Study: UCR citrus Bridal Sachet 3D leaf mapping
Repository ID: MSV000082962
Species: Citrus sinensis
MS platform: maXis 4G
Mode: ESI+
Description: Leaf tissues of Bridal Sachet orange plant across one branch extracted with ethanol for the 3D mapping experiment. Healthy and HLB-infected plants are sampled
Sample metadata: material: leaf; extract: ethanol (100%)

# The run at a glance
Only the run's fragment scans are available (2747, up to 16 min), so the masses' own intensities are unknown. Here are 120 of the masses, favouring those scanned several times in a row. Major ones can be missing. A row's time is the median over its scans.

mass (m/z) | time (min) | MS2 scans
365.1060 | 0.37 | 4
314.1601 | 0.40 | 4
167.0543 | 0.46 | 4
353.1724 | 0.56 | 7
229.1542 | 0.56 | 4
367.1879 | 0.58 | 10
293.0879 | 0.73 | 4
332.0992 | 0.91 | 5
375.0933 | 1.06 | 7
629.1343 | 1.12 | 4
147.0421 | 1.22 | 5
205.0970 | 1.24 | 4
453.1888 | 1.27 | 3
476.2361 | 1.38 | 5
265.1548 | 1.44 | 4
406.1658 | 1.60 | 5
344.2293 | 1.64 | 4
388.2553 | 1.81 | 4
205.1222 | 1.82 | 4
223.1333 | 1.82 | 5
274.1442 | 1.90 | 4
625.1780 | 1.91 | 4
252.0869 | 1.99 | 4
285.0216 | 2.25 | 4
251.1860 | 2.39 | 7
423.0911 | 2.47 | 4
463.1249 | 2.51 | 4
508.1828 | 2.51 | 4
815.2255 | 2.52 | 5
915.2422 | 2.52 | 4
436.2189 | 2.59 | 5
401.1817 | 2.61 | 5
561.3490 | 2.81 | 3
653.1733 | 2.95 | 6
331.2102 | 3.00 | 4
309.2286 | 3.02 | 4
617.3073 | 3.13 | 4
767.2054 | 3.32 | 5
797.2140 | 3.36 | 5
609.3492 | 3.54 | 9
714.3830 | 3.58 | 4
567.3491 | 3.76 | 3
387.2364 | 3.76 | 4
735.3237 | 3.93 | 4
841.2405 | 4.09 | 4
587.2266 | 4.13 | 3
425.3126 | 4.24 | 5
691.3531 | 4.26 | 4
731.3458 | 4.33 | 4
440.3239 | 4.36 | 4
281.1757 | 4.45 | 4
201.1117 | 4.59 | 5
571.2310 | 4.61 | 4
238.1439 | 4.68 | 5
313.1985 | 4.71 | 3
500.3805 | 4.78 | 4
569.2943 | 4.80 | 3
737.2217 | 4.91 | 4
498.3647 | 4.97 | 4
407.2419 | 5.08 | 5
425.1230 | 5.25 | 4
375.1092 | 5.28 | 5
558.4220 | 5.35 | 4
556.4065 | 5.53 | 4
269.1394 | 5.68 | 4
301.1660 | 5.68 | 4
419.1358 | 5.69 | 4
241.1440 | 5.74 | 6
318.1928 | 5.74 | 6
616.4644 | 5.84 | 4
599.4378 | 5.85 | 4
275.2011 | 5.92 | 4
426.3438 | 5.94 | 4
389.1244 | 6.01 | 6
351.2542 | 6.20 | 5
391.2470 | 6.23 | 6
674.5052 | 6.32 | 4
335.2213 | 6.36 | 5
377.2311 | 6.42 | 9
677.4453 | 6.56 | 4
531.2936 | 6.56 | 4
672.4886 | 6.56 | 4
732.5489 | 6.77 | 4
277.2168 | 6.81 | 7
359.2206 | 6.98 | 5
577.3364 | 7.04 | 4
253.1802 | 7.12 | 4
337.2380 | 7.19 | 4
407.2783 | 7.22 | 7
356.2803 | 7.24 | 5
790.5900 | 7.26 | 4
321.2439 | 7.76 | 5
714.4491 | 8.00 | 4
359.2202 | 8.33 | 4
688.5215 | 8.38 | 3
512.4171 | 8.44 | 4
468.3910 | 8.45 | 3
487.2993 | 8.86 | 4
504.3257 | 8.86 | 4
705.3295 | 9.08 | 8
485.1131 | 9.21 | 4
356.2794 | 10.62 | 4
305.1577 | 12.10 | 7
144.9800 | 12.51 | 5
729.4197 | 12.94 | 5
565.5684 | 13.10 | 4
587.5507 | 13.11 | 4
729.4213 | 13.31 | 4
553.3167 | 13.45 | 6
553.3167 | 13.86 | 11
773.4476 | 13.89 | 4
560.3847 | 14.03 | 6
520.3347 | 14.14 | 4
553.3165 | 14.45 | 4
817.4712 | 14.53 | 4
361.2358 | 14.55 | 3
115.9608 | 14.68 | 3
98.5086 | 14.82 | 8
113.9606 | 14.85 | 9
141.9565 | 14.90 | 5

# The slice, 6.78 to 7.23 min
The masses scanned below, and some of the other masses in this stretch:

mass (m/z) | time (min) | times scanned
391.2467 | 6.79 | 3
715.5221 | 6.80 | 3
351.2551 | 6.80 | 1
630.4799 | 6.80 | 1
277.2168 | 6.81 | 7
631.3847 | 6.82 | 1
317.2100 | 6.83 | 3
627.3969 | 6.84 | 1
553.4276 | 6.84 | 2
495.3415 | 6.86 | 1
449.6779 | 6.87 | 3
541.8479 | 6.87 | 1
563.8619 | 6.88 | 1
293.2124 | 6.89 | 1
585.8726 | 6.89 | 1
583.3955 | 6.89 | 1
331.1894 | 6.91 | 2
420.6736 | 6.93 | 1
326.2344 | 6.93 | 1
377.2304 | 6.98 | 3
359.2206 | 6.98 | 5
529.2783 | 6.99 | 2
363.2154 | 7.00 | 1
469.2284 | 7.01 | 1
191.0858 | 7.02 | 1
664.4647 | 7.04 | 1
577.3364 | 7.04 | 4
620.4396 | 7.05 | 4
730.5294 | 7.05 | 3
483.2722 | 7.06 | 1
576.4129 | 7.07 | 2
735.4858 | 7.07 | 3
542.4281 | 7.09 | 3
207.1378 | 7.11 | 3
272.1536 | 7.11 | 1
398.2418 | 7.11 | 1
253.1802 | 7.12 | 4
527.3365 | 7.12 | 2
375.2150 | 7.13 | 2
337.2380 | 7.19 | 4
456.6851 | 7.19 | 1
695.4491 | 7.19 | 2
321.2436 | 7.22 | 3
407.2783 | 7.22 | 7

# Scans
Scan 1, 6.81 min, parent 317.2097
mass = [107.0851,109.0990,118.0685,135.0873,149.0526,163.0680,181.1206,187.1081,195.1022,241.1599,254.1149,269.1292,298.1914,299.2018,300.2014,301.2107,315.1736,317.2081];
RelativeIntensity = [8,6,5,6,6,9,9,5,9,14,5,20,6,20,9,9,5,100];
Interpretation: Ion formula probably C20H29O3+. This scan alone may not settle the call.

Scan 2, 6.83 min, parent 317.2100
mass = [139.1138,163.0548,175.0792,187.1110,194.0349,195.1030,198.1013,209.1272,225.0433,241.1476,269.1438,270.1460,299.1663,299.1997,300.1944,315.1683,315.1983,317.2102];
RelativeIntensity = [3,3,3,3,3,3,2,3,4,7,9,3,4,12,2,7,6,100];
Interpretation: Ion formula probably C20H29O3+. This scan alone may not settle the call.

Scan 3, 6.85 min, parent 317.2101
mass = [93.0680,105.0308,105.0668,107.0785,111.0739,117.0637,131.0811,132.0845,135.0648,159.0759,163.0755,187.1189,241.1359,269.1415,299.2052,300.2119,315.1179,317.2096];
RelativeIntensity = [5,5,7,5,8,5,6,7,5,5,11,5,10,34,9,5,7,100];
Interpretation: Ion formula probably C20H29O3+. This scan alone may not settle the call.

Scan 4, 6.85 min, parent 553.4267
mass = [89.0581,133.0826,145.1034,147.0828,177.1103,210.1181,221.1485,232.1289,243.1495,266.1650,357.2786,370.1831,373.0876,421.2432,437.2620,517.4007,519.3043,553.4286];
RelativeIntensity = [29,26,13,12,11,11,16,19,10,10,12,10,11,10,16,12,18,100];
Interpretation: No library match. No confident formula. Losses from the precursor: 2 H2O to 517.4007.

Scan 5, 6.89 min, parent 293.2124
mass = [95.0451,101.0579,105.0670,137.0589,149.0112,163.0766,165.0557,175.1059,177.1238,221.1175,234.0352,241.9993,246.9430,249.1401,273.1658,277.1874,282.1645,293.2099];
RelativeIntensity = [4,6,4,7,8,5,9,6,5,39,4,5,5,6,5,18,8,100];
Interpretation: Ion formula probably C18H29O3+.

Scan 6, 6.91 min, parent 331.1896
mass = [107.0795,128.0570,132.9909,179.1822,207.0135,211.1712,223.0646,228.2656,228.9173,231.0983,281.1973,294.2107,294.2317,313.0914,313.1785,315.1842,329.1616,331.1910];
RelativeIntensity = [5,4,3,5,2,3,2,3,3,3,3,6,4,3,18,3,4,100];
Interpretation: Ion formula probably C20H27O4+. This scan alone may not settle the call.

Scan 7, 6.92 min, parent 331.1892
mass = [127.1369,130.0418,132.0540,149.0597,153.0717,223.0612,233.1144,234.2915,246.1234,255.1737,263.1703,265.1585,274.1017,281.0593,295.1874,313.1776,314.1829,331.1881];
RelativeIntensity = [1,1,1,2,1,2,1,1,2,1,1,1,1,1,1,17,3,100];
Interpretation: Ion formula probably C18H28NaO4+. This ion alone may not settle the call.
Annotated peaks: 149.0597 C9H9O2+ | 233.1144 C12H18NaO3+ | 255.1737 C18H23O+ | 313.1776 C18H26NaO3+ | 331.1881 C18H28NaO4+ (precursor)

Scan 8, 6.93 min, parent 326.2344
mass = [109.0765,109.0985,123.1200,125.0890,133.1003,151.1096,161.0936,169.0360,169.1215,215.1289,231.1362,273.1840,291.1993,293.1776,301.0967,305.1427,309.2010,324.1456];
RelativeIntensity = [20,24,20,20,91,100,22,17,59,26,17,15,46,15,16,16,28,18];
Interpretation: Ion formula probably C18H32NO4+. Some main peaks are unassigned, so the spectrum may be mixed.

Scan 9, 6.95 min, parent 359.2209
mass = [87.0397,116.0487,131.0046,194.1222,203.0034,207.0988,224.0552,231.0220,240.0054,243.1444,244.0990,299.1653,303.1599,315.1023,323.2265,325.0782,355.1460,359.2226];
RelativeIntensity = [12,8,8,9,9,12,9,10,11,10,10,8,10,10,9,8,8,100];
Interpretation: The ion is C22H31O4+. This scan alone may not settle the call.

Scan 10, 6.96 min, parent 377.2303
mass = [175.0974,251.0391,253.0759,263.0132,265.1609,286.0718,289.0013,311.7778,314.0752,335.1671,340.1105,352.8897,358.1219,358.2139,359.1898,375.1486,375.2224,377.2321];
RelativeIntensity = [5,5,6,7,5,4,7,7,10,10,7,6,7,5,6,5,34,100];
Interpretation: Ion formula probably C22H33O5+. This ion alone may not settle the call.

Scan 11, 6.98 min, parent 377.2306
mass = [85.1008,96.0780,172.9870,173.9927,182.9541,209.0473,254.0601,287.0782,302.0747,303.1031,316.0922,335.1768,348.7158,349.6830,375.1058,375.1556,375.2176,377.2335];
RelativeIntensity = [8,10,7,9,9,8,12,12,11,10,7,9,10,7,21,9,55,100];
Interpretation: Ion formula probably C22H33O5+. This ion alone may not settle the call.

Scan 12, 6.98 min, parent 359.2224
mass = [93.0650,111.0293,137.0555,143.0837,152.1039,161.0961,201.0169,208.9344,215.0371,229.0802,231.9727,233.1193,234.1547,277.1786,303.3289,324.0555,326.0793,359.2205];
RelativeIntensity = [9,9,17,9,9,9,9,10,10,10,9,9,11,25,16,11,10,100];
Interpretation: The ion is C22H31O4+.

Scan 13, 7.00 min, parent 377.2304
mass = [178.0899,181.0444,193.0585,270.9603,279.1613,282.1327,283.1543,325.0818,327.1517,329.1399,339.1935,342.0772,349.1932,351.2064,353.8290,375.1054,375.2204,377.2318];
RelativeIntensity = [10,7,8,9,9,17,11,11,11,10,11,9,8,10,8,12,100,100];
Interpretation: Ion formula probably C22H33O5+. This ion alone may not settle the call. Some main peaks are unassigned, so the spectrum may be mixed.

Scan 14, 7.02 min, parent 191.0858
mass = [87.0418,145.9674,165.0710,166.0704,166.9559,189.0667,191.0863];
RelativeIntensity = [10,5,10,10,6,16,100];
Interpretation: Ion formula probably C15H11+. The call may need more than this one scan.

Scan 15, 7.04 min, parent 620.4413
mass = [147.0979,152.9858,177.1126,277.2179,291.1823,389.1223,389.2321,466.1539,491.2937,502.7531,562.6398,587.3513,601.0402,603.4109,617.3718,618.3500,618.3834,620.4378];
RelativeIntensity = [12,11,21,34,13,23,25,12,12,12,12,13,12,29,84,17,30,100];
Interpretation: Ion formula probably C32H62NO10+. This scan alone may not settle the call.

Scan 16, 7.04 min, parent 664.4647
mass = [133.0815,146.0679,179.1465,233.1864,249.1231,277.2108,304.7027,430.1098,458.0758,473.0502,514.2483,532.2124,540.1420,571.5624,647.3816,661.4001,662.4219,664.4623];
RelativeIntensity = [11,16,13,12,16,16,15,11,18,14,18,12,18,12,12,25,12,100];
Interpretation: Ion formula probably C34H66NO11+. This scan alone may not settle the call.

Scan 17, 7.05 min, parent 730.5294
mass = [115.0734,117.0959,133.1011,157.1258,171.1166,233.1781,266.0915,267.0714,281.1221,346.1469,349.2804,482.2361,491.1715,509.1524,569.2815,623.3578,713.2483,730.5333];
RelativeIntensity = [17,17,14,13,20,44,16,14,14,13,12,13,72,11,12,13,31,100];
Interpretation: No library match. No confident formula. Fragments with one fitting formula: 171.1166 C13H15+, 133.1011 C10H13+.

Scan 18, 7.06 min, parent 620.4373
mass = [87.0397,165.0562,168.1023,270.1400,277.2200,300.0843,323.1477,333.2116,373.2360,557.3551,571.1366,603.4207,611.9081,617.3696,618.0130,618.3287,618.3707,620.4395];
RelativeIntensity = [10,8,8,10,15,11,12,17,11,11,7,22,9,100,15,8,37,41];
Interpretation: Ion formula probably C32H62NO10+. This scan alone may not settle the call. Some main peaks are unassigned, so the spectrum may be mixed.

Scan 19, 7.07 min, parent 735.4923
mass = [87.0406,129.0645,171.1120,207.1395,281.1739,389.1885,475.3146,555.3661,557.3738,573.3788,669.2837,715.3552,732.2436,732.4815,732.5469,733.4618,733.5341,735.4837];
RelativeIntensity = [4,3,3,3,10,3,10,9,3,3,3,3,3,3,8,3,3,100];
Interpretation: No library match. No confident formula.

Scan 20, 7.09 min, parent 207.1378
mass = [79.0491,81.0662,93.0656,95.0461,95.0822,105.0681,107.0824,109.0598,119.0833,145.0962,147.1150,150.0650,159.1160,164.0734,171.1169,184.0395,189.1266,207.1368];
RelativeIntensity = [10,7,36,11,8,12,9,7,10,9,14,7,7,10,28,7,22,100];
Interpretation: Ion C13H19O2+, likely [M+H]+ of C13H18O2; structure open.

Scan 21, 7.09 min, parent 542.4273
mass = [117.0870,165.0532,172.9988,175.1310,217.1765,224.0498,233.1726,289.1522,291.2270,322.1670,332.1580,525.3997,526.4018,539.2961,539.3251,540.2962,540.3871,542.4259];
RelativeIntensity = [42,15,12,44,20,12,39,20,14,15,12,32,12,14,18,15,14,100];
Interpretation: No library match. No confident formula. Losses from the precursor: NH3 to 525.3997.

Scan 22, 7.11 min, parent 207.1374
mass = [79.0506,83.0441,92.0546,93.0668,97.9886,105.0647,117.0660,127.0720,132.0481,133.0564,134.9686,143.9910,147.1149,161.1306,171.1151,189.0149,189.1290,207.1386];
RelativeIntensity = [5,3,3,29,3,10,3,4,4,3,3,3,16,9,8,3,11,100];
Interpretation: Ion formula probably C13H19O2+.

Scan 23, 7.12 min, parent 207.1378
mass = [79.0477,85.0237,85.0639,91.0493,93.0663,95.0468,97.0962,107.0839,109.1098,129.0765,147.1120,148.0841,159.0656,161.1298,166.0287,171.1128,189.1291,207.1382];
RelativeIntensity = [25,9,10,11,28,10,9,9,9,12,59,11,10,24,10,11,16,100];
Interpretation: The ion is C13H19O2+. Some main peaks are unassigned, so the spectrum may be mixed.

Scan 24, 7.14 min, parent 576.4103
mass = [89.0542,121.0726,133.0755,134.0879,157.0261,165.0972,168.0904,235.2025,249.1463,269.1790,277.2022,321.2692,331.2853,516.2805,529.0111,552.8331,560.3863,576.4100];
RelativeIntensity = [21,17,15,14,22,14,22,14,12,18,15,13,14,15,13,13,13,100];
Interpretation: The ion is C30H58NO9+. This scan alone may not settle the call.

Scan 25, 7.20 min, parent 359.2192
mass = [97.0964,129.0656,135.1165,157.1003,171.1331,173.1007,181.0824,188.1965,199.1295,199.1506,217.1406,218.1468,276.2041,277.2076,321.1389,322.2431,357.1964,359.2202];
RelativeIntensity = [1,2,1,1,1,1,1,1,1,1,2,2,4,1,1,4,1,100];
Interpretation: Ion formula probably C20H32NaO4+.

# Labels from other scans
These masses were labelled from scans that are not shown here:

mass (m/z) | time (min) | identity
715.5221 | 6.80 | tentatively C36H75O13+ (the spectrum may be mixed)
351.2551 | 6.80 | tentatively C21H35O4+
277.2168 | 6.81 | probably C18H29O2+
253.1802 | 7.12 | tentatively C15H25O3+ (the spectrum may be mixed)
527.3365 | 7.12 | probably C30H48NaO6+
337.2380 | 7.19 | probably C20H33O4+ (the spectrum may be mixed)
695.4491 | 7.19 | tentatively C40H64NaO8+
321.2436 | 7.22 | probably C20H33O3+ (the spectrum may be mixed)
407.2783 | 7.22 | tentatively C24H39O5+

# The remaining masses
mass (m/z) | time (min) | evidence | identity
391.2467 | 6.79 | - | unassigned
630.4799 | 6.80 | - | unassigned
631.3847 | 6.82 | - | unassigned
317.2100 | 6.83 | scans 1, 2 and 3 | tentatively C20H29O3+
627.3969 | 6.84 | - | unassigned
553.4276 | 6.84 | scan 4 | unassigned
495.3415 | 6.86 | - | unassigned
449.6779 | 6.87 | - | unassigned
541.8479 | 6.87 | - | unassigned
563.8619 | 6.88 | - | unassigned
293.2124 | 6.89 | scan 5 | tentatively C18H29O3+
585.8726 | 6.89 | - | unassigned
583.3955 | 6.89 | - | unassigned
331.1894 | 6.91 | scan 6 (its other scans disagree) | tentatively C20H27O4+
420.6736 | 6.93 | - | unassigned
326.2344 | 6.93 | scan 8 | tentatively C18H32NO4+ (the spectrum may be mixed)
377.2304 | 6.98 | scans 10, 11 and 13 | tentatively C22H33O5+
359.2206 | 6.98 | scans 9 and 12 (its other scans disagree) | probably C22H31O4+
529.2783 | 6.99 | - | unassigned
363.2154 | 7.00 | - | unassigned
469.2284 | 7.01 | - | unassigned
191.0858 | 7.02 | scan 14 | tentatively C15H11+
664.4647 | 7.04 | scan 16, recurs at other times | tentatively C34H66NO11+ (perhaps background, or a peak's tail)
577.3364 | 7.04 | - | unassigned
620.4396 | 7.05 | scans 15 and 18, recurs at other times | tentatively C32H62NO10+ (perhaps background, or a peak's tail)
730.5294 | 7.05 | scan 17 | unassigned
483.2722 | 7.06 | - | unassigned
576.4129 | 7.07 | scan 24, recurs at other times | probably C30H58NO9+ (perhaps background, or a peak's tail)
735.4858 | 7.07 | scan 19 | unassigned
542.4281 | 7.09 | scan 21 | unassigned
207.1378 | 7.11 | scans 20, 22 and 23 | probably C13H18O2 [M+H]+
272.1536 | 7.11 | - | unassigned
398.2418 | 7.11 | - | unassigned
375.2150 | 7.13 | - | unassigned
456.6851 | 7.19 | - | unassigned